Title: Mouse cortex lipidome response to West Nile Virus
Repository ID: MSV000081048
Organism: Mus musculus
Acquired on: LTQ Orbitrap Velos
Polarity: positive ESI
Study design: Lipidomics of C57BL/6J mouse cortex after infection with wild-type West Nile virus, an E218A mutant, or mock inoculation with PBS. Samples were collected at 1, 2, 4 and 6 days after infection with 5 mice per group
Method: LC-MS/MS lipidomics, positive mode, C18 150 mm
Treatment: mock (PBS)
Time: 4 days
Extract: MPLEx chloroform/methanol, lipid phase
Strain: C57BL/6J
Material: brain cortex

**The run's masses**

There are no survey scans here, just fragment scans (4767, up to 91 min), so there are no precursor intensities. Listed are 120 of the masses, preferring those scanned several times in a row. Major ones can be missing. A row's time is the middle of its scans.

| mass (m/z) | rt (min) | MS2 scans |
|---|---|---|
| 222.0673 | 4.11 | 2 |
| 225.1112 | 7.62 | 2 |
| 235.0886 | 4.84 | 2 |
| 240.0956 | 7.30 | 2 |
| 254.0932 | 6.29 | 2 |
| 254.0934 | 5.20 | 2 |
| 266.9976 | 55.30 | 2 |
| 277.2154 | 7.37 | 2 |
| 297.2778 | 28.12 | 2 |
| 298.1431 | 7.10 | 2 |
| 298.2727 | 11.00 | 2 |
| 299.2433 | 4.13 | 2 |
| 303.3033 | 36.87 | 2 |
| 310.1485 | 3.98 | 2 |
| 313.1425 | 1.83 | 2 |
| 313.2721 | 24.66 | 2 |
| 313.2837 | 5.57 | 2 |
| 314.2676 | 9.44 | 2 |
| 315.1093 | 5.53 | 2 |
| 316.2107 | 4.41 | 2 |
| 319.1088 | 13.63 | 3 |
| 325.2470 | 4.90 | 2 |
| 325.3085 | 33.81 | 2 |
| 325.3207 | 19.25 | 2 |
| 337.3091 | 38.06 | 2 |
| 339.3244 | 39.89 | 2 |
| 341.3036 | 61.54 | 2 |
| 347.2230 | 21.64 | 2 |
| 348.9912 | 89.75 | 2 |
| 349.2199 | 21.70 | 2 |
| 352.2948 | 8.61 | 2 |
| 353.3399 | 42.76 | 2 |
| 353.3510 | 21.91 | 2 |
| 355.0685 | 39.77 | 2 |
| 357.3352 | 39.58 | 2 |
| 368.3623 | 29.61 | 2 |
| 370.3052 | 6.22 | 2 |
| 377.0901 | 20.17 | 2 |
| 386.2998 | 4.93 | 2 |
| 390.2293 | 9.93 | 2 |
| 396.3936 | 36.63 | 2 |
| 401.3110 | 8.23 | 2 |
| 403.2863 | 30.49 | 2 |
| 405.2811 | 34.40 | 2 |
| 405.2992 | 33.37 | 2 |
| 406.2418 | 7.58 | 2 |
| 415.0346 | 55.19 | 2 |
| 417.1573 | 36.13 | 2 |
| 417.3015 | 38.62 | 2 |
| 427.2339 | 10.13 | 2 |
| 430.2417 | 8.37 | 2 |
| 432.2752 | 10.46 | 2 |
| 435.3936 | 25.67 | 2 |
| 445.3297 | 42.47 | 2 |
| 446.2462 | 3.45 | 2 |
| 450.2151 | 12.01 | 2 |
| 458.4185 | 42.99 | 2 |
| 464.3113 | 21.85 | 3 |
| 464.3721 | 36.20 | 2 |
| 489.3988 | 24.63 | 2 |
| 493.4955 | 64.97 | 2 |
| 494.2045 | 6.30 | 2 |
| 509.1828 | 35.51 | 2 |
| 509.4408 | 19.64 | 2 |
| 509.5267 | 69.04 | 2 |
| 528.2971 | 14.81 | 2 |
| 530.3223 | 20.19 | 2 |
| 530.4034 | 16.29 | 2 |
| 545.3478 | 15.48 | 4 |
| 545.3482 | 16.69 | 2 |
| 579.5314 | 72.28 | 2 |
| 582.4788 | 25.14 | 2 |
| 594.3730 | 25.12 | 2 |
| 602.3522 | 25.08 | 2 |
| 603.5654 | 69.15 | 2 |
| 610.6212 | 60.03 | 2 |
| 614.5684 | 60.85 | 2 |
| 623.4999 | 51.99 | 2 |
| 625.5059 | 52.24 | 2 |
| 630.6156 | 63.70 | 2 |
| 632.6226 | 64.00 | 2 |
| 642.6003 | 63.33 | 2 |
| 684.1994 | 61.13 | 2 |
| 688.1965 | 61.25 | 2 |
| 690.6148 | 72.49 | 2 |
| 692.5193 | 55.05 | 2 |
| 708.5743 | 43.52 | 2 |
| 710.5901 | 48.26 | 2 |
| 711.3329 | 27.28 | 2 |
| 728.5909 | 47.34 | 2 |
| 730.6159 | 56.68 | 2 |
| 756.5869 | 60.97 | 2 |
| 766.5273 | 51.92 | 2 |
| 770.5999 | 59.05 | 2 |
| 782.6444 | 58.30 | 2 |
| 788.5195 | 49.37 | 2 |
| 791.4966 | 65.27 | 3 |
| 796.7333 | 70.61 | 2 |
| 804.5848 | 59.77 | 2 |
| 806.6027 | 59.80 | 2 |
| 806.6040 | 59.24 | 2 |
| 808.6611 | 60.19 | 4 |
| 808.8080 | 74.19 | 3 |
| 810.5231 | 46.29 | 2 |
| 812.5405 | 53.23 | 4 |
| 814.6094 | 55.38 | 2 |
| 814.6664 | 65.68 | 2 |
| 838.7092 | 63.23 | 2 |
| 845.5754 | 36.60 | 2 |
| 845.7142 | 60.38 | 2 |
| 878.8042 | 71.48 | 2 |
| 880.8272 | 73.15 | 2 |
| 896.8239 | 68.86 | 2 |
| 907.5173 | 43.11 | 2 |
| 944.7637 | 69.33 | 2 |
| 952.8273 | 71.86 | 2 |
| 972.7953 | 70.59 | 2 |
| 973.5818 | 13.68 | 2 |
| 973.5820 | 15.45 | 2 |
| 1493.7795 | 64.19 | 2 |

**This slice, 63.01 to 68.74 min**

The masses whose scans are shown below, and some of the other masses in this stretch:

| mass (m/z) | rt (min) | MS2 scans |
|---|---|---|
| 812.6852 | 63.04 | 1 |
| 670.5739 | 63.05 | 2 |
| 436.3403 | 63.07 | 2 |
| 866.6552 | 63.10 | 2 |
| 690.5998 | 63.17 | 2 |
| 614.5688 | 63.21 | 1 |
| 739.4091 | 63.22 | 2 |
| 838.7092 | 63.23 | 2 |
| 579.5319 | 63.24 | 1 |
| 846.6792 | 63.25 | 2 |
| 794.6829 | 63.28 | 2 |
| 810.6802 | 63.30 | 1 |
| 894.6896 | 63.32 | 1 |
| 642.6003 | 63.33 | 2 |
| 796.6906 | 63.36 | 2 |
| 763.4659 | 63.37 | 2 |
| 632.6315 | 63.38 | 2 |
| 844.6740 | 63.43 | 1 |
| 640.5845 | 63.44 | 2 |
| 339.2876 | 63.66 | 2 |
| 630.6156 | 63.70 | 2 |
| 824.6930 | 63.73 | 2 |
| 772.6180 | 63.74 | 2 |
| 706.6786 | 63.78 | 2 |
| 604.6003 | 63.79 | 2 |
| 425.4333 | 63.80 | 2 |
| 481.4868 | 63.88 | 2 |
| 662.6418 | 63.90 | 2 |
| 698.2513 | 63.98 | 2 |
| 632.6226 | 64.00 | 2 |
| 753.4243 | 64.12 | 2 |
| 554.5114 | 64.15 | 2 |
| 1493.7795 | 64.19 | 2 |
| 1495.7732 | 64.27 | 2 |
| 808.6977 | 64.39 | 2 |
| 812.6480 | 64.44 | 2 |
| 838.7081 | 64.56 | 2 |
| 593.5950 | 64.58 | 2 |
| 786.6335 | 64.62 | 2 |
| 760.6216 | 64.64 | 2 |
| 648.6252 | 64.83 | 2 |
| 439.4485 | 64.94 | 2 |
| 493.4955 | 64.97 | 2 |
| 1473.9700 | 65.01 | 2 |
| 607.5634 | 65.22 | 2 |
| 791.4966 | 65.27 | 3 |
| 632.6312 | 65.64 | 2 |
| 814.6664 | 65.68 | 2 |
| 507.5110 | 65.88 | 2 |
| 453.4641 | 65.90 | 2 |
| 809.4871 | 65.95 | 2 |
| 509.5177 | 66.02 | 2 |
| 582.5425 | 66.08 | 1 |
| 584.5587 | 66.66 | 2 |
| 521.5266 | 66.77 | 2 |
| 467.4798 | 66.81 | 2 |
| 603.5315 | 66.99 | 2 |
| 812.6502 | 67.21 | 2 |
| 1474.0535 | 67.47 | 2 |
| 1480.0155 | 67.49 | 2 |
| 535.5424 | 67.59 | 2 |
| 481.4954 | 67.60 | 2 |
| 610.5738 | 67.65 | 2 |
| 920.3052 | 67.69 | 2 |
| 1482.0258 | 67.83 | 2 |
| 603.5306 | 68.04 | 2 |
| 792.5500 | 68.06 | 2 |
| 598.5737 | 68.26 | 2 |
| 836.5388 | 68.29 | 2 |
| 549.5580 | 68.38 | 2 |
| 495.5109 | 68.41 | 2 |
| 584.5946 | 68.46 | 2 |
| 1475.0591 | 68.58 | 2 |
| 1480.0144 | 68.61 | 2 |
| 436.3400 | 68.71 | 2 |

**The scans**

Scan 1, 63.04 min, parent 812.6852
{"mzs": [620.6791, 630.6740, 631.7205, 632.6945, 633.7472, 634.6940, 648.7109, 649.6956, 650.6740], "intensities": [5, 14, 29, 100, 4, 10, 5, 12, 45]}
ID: Ion formula probably C48H92NO8+. What was isolated is the M+2 isotope of that ion.

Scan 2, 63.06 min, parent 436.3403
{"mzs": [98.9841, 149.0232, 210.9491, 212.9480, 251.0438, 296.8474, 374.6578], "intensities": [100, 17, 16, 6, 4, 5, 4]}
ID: Ion formula probably C26H46NO4+. Some main peaks are unassigned, so the spectrum may be mixed.

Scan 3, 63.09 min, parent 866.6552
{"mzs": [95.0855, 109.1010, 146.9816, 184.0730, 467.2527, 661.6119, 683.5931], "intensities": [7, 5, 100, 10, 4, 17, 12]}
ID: A weak lead: PC 40:1, C48H94NO8P, [M+Na]+. This scan alone may not settle the call. Estimated probability 0.69.

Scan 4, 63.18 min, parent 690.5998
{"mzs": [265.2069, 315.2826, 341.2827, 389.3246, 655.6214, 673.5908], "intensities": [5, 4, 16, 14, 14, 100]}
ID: Ion formula probably C43H80NO5+.

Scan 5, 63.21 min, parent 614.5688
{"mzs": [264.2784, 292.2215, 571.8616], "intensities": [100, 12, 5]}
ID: Ion formula probably C37H76NO5+. This scan alone may not settle the call. Some main peaks are unassigned, so the spectrum may be mixed.

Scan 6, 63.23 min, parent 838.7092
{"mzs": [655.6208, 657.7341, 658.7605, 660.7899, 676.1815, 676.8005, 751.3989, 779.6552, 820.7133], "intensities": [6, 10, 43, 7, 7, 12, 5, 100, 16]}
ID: Composition C50H96NO8+; not identified further. This scan alone may not settle the call.

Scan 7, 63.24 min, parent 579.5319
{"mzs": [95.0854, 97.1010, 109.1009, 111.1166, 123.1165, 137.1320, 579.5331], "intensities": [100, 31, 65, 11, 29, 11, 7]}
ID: Fragment formulas: 123.1165 C9H15+, 109.1009 C8H13+, 97.1010 C7H13+, 95.0854 C7H11+. Ion formula probably C37H71O4+.

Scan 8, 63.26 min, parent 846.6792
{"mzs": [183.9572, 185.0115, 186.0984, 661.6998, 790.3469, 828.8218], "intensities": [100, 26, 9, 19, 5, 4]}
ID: Ion formula probably C48H95NO8P+. What was isolated is the M+2 isotope of that ion.

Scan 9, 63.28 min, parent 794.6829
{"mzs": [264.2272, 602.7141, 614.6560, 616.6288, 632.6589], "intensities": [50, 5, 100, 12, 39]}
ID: A weak lead: HexCer 42:1;O2, C48H93NO8, [M+H-H2O]+.

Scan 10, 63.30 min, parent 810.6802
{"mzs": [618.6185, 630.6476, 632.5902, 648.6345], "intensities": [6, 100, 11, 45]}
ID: Ion formula probably C48H92NO8+. This scan alone may not settle the call.

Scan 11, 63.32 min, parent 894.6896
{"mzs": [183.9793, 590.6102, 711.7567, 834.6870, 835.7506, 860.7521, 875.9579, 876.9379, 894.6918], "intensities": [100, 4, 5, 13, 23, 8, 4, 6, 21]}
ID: Likely the lipid PC 44:4 (C52H96NO8P, [M+H]+). This scan alone may not settle the call. Estimated probability 0.84.

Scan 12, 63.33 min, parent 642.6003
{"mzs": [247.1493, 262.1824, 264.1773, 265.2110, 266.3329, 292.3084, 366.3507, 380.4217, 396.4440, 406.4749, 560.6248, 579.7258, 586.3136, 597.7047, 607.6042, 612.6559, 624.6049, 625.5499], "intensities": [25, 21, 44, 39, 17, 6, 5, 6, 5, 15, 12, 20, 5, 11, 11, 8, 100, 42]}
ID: Ion formula probably C39H80NO5+.

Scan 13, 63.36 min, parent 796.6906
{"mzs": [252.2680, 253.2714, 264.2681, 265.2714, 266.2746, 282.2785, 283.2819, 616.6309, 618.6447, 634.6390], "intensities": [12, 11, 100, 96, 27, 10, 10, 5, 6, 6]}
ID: Ion formula probably C48H92NO7+. What was isolated is the M+2 isotope of that ion.

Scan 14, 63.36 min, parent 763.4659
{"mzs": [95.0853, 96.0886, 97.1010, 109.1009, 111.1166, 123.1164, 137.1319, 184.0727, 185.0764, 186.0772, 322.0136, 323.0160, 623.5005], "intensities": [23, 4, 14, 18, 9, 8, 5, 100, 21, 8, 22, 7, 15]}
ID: By mass alone: 123.1164 C9H15+, 111.1166 C8H15+, 109.1009 C8H13+, 97.1010 C7H13+, 95.0853 C7H11+. Formula: undetermined. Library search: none.

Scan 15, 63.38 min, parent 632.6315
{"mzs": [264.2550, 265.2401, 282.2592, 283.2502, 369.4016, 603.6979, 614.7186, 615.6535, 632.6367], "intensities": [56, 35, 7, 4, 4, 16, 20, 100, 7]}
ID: Composition C42H82NO2+; not identified further. This scan alone may not settle the call. Some main peaks are unassigned, so the spectrum may be mixed.

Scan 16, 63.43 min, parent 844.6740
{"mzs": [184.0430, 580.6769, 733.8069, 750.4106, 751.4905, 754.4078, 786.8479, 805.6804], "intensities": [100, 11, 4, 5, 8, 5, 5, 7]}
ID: Ion formula probably C48H95NO8P+. Estimated probability 0.89. Likely class: Glycerophospholipids. This scan alone may not settle the call.

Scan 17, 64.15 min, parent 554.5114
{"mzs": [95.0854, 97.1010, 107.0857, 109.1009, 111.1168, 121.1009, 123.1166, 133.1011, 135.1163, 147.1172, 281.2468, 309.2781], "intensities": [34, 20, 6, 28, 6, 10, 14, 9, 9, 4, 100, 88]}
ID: Assigned ions: 309.2781 C20H37O2+, 281.2468 C18H33O2+, 109.1009 C8H13+, 95.0854 C7H11+. Likely formula C34H64O4 ([M+NH4]+, ion C34H68NO4+). Estimated probability 0.97.

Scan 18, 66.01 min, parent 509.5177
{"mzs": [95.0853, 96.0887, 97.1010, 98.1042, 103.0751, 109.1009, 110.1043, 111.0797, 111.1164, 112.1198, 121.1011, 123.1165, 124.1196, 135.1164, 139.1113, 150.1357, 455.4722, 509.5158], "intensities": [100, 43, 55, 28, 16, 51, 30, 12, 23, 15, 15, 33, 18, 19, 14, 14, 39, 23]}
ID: By mass alone: 123.1165 C9H15+, 111.1164 C8H15+, 109.1009 C8H13+, 97.1010 C7H13+, 95.0853 C7H11+. Formula: undetermined. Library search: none.

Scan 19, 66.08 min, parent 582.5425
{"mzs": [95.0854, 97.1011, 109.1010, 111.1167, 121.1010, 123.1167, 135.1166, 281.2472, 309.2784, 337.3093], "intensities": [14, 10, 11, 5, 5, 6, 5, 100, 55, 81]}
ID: Likely formula C36H68O4 ([M+NH4]+, ion C36H72NO4+). Estimated probability 0.94.

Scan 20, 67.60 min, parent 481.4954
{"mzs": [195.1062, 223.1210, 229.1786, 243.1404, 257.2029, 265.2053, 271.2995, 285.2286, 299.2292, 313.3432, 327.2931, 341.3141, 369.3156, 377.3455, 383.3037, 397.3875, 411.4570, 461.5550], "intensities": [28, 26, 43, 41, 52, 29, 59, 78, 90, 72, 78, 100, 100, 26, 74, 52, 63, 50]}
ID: Ion formula probably C32H65O2+. This scan alone may not settle the call. Some main peaks are unassigned, so the spectrum may be mixed.

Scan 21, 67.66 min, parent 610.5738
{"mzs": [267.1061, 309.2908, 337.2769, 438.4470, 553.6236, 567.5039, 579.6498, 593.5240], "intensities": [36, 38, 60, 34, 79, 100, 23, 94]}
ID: Ion formula probably C38H76NO4+.

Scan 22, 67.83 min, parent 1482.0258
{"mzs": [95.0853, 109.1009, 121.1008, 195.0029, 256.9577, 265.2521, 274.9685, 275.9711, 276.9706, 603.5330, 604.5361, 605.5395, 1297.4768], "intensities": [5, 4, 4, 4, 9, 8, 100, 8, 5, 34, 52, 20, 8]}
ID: Ion formula probably C81H150NaO17P2+. What was isolated is the M+2 isotope of that ion.

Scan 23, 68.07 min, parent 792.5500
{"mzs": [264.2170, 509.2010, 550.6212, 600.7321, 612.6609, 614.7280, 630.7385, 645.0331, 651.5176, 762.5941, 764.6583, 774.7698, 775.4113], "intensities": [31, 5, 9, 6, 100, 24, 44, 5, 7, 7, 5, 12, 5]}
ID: Ion formula probably C45H79NO8P+. Some main peaks are unassigned, so the spectrum may be mixed.

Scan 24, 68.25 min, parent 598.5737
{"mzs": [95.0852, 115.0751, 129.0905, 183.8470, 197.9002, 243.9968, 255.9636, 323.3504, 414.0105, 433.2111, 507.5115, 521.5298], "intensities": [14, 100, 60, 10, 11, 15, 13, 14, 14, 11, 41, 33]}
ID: Mass differences fit C3H9NO2 to 507.5115. Ion formula probably C37H76NO4+. Estimated probability 0.72.

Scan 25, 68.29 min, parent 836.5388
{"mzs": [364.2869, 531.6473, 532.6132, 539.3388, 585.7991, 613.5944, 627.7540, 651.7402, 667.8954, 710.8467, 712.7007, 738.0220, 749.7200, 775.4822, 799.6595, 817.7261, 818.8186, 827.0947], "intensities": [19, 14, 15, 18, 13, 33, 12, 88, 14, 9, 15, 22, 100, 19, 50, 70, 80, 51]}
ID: Composition C46H79NO10P+; not identified further. This scan alone may not settle the call.

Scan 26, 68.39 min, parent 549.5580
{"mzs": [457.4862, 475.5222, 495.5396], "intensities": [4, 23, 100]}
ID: Reads as inorganic or metal-containing ion. Estimated probability 0.80.

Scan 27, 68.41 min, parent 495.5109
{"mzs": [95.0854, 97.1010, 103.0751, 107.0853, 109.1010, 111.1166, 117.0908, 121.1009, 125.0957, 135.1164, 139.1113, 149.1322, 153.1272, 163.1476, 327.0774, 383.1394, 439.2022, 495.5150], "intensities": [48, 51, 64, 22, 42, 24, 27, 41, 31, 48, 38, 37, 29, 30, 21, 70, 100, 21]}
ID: Ion formula probably C33H67O2+. Estimated probability 0.59.

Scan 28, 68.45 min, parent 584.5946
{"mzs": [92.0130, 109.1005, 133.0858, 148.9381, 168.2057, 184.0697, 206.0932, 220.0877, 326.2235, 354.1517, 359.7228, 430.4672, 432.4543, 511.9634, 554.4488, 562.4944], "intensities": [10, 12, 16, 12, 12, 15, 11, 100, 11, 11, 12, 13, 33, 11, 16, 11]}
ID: By mass alone: 133.0858 C6H13O3+, 109.1005 C8H13+. Tentative formulas, best first: C37H78NO3+ 0.10. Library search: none.

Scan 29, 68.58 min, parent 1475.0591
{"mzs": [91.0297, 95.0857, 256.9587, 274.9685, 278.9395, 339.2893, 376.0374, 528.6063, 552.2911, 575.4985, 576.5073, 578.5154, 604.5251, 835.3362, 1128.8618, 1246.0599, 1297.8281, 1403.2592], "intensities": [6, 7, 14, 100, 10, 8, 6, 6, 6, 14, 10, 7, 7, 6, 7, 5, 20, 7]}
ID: Assigned ions: 339.2893 C21H39O3+, 95.0857 C7H11+. Ion formula probably C81H154NO17P2+. Estimated probability 0.71.

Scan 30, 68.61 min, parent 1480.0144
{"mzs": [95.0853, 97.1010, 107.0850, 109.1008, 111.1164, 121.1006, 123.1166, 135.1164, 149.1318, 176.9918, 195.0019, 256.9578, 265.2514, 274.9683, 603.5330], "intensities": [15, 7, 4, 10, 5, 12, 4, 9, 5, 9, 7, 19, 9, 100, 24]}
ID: Likely formula C81H150O17P2 ([M+Na]+, ion C81H150NaO17P2+). Estimated probability 0.73.

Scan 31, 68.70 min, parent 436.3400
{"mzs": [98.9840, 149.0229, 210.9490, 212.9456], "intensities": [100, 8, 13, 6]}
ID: Ion formula probably C26H46NO4+. This scan alone may not settle the call. Some main peaks are unassigned, so the spectrum may be mixed.

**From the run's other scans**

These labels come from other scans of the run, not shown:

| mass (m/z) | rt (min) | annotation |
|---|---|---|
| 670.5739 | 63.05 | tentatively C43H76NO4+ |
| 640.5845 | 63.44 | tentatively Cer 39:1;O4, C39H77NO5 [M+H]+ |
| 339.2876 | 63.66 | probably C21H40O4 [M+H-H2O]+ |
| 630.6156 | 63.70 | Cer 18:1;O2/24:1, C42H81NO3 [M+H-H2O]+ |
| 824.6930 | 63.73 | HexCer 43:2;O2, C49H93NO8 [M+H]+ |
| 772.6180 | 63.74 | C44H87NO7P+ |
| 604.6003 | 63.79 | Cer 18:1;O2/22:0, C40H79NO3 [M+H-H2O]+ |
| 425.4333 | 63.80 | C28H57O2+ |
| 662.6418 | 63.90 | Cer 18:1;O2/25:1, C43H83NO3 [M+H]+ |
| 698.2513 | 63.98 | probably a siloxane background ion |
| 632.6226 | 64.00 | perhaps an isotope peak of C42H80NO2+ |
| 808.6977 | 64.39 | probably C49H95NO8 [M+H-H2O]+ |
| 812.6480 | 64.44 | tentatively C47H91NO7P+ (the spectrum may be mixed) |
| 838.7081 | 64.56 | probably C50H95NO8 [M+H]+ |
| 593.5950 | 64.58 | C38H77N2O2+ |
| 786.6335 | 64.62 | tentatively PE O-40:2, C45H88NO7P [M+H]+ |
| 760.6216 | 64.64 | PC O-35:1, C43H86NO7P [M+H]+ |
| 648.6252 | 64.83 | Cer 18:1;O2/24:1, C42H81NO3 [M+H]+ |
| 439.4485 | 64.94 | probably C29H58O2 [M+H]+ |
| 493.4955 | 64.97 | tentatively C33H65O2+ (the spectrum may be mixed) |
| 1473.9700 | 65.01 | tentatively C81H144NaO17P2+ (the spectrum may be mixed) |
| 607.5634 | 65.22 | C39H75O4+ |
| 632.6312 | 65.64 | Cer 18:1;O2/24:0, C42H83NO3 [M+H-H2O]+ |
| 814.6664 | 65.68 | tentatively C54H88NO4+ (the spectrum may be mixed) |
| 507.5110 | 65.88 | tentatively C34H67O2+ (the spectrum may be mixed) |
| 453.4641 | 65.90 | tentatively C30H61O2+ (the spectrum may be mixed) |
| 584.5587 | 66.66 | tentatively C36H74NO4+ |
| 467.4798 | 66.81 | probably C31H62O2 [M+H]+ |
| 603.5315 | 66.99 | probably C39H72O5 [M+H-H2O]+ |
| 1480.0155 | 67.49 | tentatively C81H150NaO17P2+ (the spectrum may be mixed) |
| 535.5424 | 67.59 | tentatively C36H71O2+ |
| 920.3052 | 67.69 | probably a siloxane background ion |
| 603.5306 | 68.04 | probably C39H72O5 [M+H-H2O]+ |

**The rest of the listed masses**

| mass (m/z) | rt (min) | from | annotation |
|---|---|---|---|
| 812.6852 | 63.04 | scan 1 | perhaps an isotope peak of C48H92NO8+ |
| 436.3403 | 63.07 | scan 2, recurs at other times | tentatively C26H46NO4+ (the spectrum may be mixed) (perhaps background, or a peak's tail) |
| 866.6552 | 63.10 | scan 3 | tentatively PC 40:1, C48H94NO8P [M+Na]+ |
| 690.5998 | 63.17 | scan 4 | tentatively C43H80NO5+ |
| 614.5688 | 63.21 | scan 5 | tentatively C37H76NO5+ (the spectrum may be mixed) |
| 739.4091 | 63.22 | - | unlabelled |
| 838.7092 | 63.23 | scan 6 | probably C50H96NO8+ |
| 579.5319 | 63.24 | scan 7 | tentatively C37H71O4+ |
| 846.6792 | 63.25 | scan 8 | perhaps an isotope peak of C48H95NO8P+ |
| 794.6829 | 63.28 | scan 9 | tentatively HexCer 42:1;O2, C48H93NO8 [M+H-H2O]+ |
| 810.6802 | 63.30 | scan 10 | tentatively C48H92NO8+ |
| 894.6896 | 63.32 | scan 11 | likely PC 44:4, C52H96NO8P [M+H]+ |
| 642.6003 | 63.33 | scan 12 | tentatively C39H80NO5+ |
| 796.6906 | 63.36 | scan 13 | perhaps an isotope peak of C48H92NO7+ |
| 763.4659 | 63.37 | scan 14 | unlabelled |
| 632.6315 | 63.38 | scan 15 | probably C42H82NO2+ (the spectrum may be mixed) |
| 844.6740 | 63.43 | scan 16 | tentatively C48H95NO8P+ |
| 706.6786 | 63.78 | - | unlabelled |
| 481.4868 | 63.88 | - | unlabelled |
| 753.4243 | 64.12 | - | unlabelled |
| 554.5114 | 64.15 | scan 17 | probably C34H64O4 [M+NH4]+ |
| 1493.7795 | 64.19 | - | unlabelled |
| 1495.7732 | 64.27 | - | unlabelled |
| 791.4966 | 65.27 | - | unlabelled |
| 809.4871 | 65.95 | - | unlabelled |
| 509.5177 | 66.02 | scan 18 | unlabelled |
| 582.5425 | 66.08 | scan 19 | probably C36H68O4 [M+NH4]+ |
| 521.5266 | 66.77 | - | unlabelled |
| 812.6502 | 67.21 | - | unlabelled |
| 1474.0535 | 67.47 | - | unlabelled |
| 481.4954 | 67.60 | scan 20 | tentatively C32H65O2+ (the spectrum may be mixed) |
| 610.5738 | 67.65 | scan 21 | tentatively C38H76NO4+ |
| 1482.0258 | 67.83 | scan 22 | perhaps an isotope peak of C81H150NaO17P2+ |
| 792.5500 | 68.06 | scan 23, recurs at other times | tentatively C45H79NO8P+ (the spectrum may be mixed) (perhaps background, or a peak's tail) |
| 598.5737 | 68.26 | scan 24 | tentatively C37H76NO4+ |
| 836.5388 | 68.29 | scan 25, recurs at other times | probably C46H79NO10P+ (perhaps background, or a peak's tail) |
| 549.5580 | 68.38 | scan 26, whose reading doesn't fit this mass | unlabelled |
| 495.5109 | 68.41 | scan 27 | tentatively C33H67O2+ |
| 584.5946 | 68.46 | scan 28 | unlabelled |
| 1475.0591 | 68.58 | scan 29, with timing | probably [M+NH4]+ of the molecule that gives 1480.0144 (C81H150O17P2) |
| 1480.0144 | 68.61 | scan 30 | probably C81H150O17P2 [M+Na]+ |
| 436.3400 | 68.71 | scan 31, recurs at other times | tentatively C26H46NO4+ (the spectrum may be mixed) (perhaps background, or a peak's tail) |

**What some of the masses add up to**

- At 68.61 min, 2 masses probably come from one molecule, C81H150O17P2: 1480.0144 [M+Na]+ and 1475.0591 [M+NH4]+.